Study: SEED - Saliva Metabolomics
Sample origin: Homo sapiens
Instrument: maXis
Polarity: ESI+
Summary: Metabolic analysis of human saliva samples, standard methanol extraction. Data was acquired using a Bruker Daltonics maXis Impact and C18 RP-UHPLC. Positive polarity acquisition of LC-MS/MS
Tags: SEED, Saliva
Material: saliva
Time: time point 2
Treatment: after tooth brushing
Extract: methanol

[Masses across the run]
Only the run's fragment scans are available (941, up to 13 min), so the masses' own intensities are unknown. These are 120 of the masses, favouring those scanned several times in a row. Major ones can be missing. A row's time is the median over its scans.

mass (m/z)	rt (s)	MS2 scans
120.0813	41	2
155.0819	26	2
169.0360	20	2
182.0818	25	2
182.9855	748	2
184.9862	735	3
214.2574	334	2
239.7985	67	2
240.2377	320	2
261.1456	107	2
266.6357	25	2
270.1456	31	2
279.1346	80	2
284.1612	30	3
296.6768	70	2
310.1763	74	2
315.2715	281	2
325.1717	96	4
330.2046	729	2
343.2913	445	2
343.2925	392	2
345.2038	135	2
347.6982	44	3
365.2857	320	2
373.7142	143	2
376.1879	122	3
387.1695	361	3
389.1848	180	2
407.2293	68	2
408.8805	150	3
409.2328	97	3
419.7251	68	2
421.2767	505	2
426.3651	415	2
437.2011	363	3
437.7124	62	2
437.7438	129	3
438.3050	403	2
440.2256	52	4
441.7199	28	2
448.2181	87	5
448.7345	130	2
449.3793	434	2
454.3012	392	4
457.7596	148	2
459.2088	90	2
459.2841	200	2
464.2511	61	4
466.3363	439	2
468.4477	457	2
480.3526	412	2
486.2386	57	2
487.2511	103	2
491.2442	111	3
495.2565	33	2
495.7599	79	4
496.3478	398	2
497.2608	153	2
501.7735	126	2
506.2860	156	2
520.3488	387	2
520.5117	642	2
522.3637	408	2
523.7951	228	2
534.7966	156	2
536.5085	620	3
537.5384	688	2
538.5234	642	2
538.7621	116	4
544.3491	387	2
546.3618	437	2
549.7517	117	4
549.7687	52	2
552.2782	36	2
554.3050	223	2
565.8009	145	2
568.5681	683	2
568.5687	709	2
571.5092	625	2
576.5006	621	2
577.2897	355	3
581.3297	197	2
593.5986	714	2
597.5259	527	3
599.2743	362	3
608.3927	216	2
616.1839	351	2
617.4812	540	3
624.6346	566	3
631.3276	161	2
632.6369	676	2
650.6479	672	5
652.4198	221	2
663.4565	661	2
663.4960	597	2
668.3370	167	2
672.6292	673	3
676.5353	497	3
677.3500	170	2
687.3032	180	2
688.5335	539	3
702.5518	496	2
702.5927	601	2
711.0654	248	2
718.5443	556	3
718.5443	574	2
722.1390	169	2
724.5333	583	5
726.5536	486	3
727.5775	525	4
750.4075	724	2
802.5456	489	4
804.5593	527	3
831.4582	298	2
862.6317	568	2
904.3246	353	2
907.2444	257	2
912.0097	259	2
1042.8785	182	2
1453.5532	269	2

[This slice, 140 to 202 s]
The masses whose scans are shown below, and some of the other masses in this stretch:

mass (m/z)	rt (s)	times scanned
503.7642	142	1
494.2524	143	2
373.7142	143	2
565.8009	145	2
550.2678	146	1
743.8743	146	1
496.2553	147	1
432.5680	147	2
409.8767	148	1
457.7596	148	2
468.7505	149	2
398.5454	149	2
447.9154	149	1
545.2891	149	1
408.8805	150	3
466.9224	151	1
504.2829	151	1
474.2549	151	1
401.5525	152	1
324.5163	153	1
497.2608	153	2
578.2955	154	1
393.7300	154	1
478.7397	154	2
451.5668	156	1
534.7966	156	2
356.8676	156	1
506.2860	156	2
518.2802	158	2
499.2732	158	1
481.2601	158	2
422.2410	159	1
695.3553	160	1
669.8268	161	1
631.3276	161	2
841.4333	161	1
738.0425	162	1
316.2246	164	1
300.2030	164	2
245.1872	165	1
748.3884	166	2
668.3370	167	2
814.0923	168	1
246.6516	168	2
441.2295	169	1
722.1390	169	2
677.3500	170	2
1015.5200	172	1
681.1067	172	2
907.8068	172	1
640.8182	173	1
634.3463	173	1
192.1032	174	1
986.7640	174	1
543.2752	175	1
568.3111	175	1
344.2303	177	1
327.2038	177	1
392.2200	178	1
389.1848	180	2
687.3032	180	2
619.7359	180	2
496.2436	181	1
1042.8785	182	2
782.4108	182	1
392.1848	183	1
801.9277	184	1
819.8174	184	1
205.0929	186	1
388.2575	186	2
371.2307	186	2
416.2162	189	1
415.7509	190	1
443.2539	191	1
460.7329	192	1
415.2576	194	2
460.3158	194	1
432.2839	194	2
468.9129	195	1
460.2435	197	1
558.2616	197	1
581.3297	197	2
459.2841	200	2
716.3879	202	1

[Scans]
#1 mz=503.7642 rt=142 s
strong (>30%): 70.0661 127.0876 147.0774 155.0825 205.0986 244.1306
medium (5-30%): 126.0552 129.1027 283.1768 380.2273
Fragments with one fitting formula: 70.0661 C4H8N+. Commonly read as 70.0661 (proline immonium), though other structures fit. Formula: undetermined. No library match.

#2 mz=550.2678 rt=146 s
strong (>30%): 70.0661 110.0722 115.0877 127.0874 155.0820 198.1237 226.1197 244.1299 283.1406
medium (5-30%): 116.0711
Fragments with one fitting formula: 116.0711 C5H10NO2+, 115.0877 C5H11N2O+, 70.0661 C4H8N+. Commonly read as 70.0661 (proline immonium), though other structures fit. Formula: undetermined. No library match.

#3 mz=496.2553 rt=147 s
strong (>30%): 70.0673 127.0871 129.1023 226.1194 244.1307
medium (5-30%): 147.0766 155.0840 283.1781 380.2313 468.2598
Losses from the precursor: CO to 468.2598. Fragments with one fitting formula: 147.0766 C5H11N2O3+. Formula: undetermined. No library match.

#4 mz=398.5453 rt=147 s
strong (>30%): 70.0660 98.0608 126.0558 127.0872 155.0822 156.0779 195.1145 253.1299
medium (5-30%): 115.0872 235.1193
Fragments with one fitting formula: 115.0872 C5H11N2O+, 70.0660 C4H8N+. Commonly read as 70.0660 (proline immonium), though other structures fit. Formula: undetermined. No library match.

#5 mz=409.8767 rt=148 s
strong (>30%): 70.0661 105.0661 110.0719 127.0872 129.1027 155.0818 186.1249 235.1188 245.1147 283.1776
Fragments with one fitting formula: 70.0661 C4H8N+. Commonly read as 70.0661 (proline immonium), though other structures fit. Formula: undetermined. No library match.

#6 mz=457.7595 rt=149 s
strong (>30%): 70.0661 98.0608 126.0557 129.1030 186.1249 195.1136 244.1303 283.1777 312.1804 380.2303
Fragments with one fitting formula: 70.0661 C4H8N+. Commonly read as 70.0661 (proline immonium), though other structures fit. Formula: undetermined. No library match.

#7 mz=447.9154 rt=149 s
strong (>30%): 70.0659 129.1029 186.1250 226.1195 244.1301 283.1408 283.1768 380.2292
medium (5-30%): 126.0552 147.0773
Fragments with one fitting formula: 70.0659 C4H8N+. Commonly read as 70.0659 (proline immonium), though other structures fit. Formula: undetermined. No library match.

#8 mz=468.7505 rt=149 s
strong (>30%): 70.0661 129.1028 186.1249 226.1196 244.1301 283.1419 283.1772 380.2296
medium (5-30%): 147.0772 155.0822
Fragments with one fitting formula: 70.0661 C4H8N+. Commonly read as 70.0661 (proline immonium), though other structures fit. Formula: undetermined. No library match.

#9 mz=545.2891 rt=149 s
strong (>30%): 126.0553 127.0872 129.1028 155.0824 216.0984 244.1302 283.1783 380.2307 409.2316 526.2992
Formula: undetermined. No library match.

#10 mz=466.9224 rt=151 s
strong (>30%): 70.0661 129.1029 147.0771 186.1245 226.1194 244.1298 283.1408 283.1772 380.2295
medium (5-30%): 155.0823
Fragments with one fitting formula: 70.0661 C4H8N+. Commonly read as 70.0661 (proline immonium), though other structures fit. Formula: undetermined. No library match.

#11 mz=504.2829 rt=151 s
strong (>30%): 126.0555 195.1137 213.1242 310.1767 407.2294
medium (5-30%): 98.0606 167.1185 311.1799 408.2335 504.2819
[M+H]+ of C25H37N5O6; probably O=C(O)C1CCCN1C(=O)C1CCCN1C(=O)C1CCCN1C(=O)C1CCCN1C(=O)C1CCCN1 or a near isomer. Confidence 0.77.
Peak assignments:
98.0606: C5H8NO+
126.0555: C6H8NO2+
167.1185: C9H15N2O+
195.1137: C10H15N2O2+
213.1242: C10H17N2O3+
310.1767: C15H24N3O4+
407.2294: C20H31N4O5+
504.2819: C25H38N5O6+ precursor

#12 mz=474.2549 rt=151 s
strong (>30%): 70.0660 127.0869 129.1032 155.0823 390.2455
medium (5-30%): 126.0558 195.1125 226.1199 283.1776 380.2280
Fragments with one fitting formula: 70.0660 C4H8N+. Commonly read as 70.0660 (proline immonium), though other structures fit. Formula: undetermined. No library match.

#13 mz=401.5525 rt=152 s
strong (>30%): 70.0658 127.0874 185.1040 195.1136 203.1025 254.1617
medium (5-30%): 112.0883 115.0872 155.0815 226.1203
Fragments with one fitting formula: 115.0872 C5H11N2O+, 70.0658 C4H8N+. Commonly read as 70.0658 (proline immonium), though other structures fit. Formula: undetermined. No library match.

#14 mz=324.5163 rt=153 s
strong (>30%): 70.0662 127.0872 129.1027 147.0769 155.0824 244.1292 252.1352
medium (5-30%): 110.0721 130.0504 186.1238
Fragments with one fitting formula: 70.0662 C4H8N+. Commonly read as 70.0662 (proline immonium), though other structures fit. Formula: undetermined. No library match.

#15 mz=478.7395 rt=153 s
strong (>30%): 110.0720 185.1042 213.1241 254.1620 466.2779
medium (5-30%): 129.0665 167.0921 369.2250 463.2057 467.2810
Formula: undetermined. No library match.

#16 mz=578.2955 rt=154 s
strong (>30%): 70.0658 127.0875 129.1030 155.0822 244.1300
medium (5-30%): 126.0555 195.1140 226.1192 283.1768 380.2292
Fragments with one fitting formula: 70.0658 C4H8N+. Commonly read as 70.0658 (proline immonium), though other structures fit. Formula: undetermined. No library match.

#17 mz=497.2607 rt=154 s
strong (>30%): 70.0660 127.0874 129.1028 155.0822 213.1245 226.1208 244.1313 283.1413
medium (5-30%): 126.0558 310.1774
Fragments with one fitting formula: 70.0660 C4H8N+. Commonly read as 70.0660 (proline immonium), though other structures fit. Formula: undetermined. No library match.

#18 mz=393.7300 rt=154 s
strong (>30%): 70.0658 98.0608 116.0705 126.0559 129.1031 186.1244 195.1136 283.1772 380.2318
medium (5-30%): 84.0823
Fragments with one fitting formula: 116.0705 C5H10NO2+, 84.0823 C5H10N+, 70.0658 C4H8N+. Commonly read as 84.0823 (lysine or pipecolate immonium), 70.0658 (proline immonium), though other structures fit. Formula: undetermined. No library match.

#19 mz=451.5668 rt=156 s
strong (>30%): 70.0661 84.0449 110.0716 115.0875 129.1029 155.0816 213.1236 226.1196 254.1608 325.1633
Fragments with one fitting formula: 115.0875 C5H11N2O+, 84.0449 C4H6NO+, 70.0661 C4H8N+. Commonly read as 84.0449 (glutamate or glutamine fragment), 70.0661 (proline immonium), though other structures fit. Formula: undetermined. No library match.

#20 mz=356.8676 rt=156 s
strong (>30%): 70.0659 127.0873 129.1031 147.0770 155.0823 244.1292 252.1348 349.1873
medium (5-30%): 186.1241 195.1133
Fragments with one fitting formula: 70.0659 C4H8N+. Commonly read as 70.0659 (proline immonium), though other structures fit. Formula: undetermined. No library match.

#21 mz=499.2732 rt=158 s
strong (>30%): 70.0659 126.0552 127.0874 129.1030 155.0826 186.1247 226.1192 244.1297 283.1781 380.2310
Fragments with one fitting formula: 70.0659 C4H8N+. Commonly read as 70.0659 (proline immonium), though other structures fit. Formula: undetermined. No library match.

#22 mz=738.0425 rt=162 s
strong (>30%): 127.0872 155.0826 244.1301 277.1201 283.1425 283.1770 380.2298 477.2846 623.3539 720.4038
Formula: undetermined. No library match.

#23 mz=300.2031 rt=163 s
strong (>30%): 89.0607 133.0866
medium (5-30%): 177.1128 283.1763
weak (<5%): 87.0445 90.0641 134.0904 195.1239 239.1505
Level 3: C12H26O7 | [M+NH4]+ | Hexaethylene glycol or isomer | OCCOCCOCCOCCOCCOCCO. Class: Organic oxygen compounds / Organooxygen compounds.
Peak assignments:
87.0445: C4H7O2+
89.0607: C4H9O2+
133.0866: C6H13O3+
283.1763: C12H27O7+

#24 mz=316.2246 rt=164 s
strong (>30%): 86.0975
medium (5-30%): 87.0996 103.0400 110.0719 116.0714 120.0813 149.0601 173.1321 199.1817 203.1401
Ion C15H30N3O4+, likely [M+H]+ of C15H29N3O4; structure open. Confidence 0.98.
Structure candidates for C15H29N3O4 [M+H]+, most likely first:
Leu-Leu-Ala, CC(C)CC(N)C(=O)NC(CC(C)C)C(=O)NC(C)C(=O)O, p=6%
Leu-Ala-Leu, CC(C)CC(N)C(=O)NC(C)C(=O)NC(CC(C)C)C(=O)O, p=5%
Leu-Ile-Ala, CCC(C)C(NC(=O)C(N)CC(C)C)C(=O)NC(C)C(=O)O, p=4%
none of these, p=85%
Peak assignments:
86.0975: C5H12N+
103.0400: C4H7O3+
110.0719: C5H8N3+
116.0714: C5H10NO2+
120.0813: C8H10N+
149.0601: C9H9O2+
173.1321: C13H17+
199.1817: C11H23N2O+
203.1401: C9H19N2O3+

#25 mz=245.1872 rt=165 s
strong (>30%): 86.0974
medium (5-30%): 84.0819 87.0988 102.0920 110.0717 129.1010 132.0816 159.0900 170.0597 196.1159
Ion C12H25N2O3+, likely [M+H]+ of C12H24N2O3; structure open. Confidence 0.91. Class: Carboxylic acids and derivatives.
Structure candidates for C12H24N2O3 [M+H]+, most likely first:
Leucylleucine, CC(C)CC(N)C(=O)NC(CC(C)C)C(=O)O, p=9%
H-Leu-Ile-OH, CCC(C)C(NC(=O)C(N)CC(C)C)C(=O)O, p=6%
H-Ile-Leu-OH, CCC(C)C(N)C(=O)NC(CC(C)C)C(=O)O, p=5%
none of these, p=80%
Peak assignments:
84.0819: C5H10N+
86.0974: C5H12N+
102.0920: C5H12NO+
132.0816: C9H10N+

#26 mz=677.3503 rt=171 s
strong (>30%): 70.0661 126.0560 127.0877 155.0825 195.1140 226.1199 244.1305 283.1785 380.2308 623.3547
Fragments with one fitting formula: 70.0661 C4H8N+. Commonly read as 70.0661 (proline immonium), though other structures fit. Formula: undetermined. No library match.

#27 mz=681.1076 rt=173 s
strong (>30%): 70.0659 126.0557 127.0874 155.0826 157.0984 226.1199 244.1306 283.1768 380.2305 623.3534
Fragments with one fitting formula: 70.0659 C4H8N+. Commonly read as 70.0659 (proline immonium), though other structures fit. Formula: undetermined. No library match.

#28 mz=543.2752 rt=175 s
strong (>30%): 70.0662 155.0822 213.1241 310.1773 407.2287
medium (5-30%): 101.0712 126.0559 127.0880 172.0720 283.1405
Fragments with one fitting formula: 101.0712 C4H9N2O+, 70.0662 C4H8N+. Commonly read as 70.0662 (proline immonium), though other structures fit. Formula: undetermined. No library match.

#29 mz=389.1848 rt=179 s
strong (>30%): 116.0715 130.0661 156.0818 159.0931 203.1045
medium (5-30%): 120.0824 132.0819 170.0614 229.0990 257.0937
[M+H]+ of C19H24N4O5; probably NC(Cc1c[nH]c2ccccc12)C(=O)NC(CO)C(=O)N1CCCC1C(=O)O or a near isomer. Confidence 0.78. Class: Carboxylic acids and derivatives.
Peak assignments:
116.0715: C5H10NO2+
120.0824: C8H10N+
130.0661: C9H8N+
132.0819: C9H10N+
156.0818: C11H10N+
159.0931: C10H11N2+
170.0614: C11H8NO+
203.1045: C8H15N2O4+
229.0990: C13H13N2O2+
257.0937: C14H13N2O3+

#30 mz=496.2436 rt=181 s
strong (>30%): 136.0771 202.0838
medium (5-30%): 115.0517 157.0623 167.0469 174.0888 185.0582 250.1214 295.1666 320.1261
Ion C22H34N5O8+, likely [M+H]+ of C22H33N5O8; structure open. Confidence 0.98.
Structure candidates for C22H33N5O8 [M+H]+, most likely first:
CCC(C)C(NC(=O)C(Cc1ccc(O)cc1)NC(=O)C(CC(N)=O)NC(=O)C(N)CO)C(=O)O (in silico), p=7%
CC(C)CC(NC(=O)C(Cc1ccc(O)cc1)NC(=O)C(CC(N)=O)NC(=O)C(N)CO)C(=O)O (in silico), p=6%
none of these, p=87%
Peak assignments:
115.0517: C4H7N2O2+
136.0771: C8H10NO+
157.0623: C6H9N2O3+
167.0469: C7H7N2O3+
174.0888: C6H12N3O3+
185.0582: C7H9N2O4+
202.0838: C7H12N3O4+
295.1666: C15H23N2O4+
320.1261: C15H18N3O5+

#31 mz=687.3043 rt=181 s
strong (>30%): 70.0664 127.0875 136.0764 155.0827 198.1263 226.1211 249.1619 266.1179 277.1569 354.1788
Ion C32H43N6O11+, likely [M+H]+ of C32H42N6O11; structure open. A better scan would help confirm this. Confidence 0.85.
Peak assignments:
70.0664: C4H8N+
127.0875: C6H11N2O+
136.0764: C8H10NO+
155.0827: C7H11N2O2+
226.1211: C10H16N3O3+
249.1619: C14H21N2O2+
277.1569: C15H21N2O3+

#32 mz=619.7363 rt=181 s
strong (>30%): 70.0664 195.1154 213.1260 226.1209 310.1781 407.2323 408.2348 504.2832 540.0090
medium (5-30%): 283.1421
Fragments with one fitting formula: 70.0664 C4H8N+. Commonly read as 70.0664 (proline immonium), though other structures fit. Formula: undetermined. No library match.

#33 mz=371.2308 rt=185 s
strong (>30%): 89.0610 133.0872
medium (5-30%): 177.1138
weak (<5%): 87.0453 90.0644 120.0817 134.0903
Octaethylene glycol, OCCOCCOCCOCCOCCOCCOCCOCCO; C16H34O9, [M+H]+. No standard was run. Confidence 0.92. Class: Organooxygen compounds.
Structure candidates for C16H34O9 [M+H]+, most likely first:
Octaethylene glycol, OCCOCCOCCOCCOCCOCCOCCOCCO, p=92%
none of these, p=8%
Peak assignments:
87.0453: C4H7O2+
89.0610: C4H9O2+ from *CCOCCO
133.0872: C6H13O3+ from *CCOCCOCCO
177.1138: C8H17O4+ from *CCOCCOCCOCCO

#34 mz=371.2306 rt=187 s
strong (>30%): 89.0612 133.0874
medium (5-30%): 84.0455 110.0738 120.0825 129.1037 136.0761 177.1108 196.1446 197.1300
Fragments with one fitting formula: 129.1037 C6H13N2O+, 120.0825 C8H10N+, 89.0612 C4H9O2+, 84.0455 C4H6NO+. Commonly read as 120.0825 (phenylalanine immonium), 89.0612 (polyethylene glycol unit), though other structures fit. Formula candidates: C17H31N4O5+ 0.11. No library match.

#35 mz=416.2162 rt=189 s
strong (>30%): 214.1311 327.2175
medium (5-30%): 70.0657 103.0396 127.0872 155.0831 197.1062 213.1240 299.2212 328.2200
Fragments with one fitting formula: 103.0396 C4H7O3+, 70.0657 C4H8N+. Formula: undetermined. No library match.

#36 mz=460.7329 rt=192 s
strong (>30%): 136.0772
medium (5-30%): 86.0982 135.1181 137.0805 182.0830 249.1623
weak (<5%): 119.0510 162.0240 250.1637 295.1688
Fragments with one fitting formula: 136.0772 C8H10NO+, 135.1181 C10H15+, 86.0982 C5H12N+. Commonly read as 136.0772 (tyrosine immonium), though other structures fit. Formula: undetermined. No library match.

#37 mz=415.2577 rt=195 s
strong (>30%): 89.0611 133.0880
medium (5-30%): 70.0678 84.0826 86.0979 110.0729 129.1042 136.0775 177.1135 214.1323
Likely Nonaethylene glycol, OCCOCCOCCOCCOCCOCCOCCOCCOCCO (C18H38O10, [M+H]+). Confidence 0.71.
Structure candidates for C18H38O10 [M+H]+, most likely first:
Nonaethylene glycol, OCCOCCOCCOCCOCCOCCOCCOCCOCCO, p=71%
none of these, p=29%
Peak assignments:
89.0611: C4H9O2+ from *CCOCCO
133.0880: C6H13O3+ from *CCOCCOCCO
177.1135: C8H17O4+ from *CCOCCOCCOCCO

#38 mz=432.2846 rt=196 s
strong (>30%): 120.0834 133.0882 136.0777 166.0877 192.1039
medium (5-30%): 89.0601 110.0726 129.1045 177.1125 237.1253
Appears at about the same time as scan 37, and the two masses fit one molecule, C18H38O10, as [M+H]+ there and [M+NH4]+ here. The ion is then C18H42NO10+.
Peak assignments:
89.0601: C4H9O2+
166.0877: C9H12NO2+
177.1125: C8H17O4+
192.1039: C11H14NO2+

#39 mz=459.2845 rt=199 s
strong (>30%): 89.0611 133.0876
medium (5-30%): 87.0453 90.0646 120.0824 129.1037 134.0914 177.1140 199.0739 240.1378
Fragments with one fitting formula: 129.1037 C6H13N2O+, 120.0824 C8H10N+, 89.0611 C4H9O2+, 87.0453 C4H7O2+. Commonly read as 89.0611 (polyethylene glycol unit), though other structures fit. Formula: undetermined. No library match.

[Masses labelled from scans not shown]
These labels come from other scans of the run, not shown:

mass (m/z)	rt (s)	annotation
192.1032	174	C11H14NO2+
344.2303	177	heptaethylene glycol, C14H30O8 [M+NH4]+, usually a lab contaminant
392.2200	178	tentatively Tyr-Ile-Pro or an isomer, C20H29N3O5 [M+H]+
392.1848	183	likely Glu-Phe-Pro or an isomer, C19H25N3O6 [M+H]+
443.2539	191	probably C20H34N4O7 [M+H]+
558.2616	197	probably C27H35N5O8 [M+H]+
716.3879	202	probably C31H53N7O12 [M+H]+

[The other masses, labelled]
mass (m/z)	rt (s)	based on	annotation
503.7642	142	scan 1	unknown
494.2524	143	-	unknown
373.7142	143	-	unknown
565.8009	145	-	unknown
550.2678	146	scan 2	unknown
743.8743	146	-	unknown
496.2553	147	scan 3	unknown
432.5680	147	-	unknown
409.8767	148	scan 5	unknown
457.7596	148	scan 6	unknown
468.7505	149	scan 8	unknown
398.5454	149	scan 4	unknown
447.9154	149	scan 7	unknown
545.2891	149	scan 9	unknown
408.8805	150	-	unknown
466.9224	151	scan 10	unknown
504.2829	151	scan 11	likely O=C(O)C1CCCN1C(=O)C1CCCN1C(=O)C1CCCN1C(=O)C1CCCN1C(=O)C1CCCN1 or an isomer, C25H37N5O6 [M+H]+
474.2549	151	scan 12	unknown
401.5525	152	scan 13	unknown
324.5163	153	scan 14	unknown
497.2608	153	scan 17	unknown
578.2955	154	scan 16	unknown
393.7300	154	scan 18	unknown
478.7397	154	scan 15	unknown
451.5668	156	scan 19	unknown
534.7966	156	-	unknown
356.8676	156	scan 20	unknown
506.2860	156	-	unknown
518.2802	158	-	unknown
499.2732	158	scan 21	unknown
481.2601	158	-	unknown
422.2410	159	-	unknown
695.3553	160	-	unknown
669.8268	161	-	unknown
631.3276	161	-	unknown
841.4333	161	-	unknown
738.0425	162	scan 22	unknown
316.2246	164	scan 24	probably C15H29N3O4 [M+H]+
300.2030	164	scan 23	tentatively Hexaethylene glycol or an isomer, C12H26O7 [M+NH4]+, usually a lab contaminant
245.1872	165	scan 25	probably C12H24N2O3 [M+H]+
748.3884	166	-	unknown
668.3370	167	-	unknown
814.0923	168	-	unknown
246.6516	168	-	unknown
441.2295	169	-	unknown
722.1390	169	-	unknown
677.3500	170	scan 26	unknown
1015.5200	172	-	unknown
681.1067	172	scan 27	unknown
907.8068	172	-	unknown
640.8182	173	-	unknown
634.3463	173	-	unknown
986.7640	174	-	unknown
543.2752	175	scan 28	unknown
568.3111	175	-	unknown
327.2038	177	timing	probably [M+H]+ of the molecule that gives 344.2303 (heptaethylene glycol), usually a lab contaminant
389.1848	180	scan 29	likely NC(Cc1c[nH]c2ccccc12)C(=O)NC(CO)C(=O)N1CCCC1C(=O)O or an isomer, C19H24N4O5 [M+H]+
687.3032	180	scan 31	probably C32H42N6O11 [M+H]+
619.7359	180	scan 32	unknown
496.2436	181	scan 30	probably C22H33N5O8 [M+H]+
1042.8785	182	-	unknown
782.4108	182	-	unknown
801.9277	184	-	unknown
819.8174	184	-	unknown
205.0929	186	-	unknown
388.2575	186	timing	probably [M+NH4]+ of the molecule that gives 371.2307 (Octaethylene glycol), usually a lab contaminant
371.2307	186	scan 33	Octaethylene glycol, C16H34O9 [M+H]+, usually a lab contaminant
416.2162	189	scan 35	unknown
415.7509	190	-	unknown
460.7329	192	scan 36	unknown
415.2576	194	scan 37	likely Nonaethylene glycol, C18H38O10 [M+H]+, usually a lab contaminant
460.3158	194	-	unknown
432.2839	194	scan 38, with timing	probably [M+NH4]+ of the molecule that gives 415.2576 (likely Nonaethylene glycol), usually a lab contaminant
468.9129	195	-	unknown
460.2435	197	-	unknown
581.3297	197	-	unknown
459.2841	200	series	likely an ethoxylated polymer, in a series with steps of C2H4O

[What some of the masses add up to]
- At 177 s, 2 masses probably come from one molecule, heptaethylene glycol (C14H30O8), usually a lab contaminant: 344.2303 [M+NH4]+ and 327.2038 [M+H]+.
- At 186 s, 2 masses probably come from one molecule, Octaethylene glycol (C16H34O9), usually a lab contaminant: 371.2307 [M+H]+ and 388.2575 [M+NH4]+.
- At 194 s, 2 masses probably come from one molecule, likely Nonaethylene glycol (C18H38O10), usually a lab contaminant: 415.2576 [M+H]+ and 432.2839 [M+NH4]+.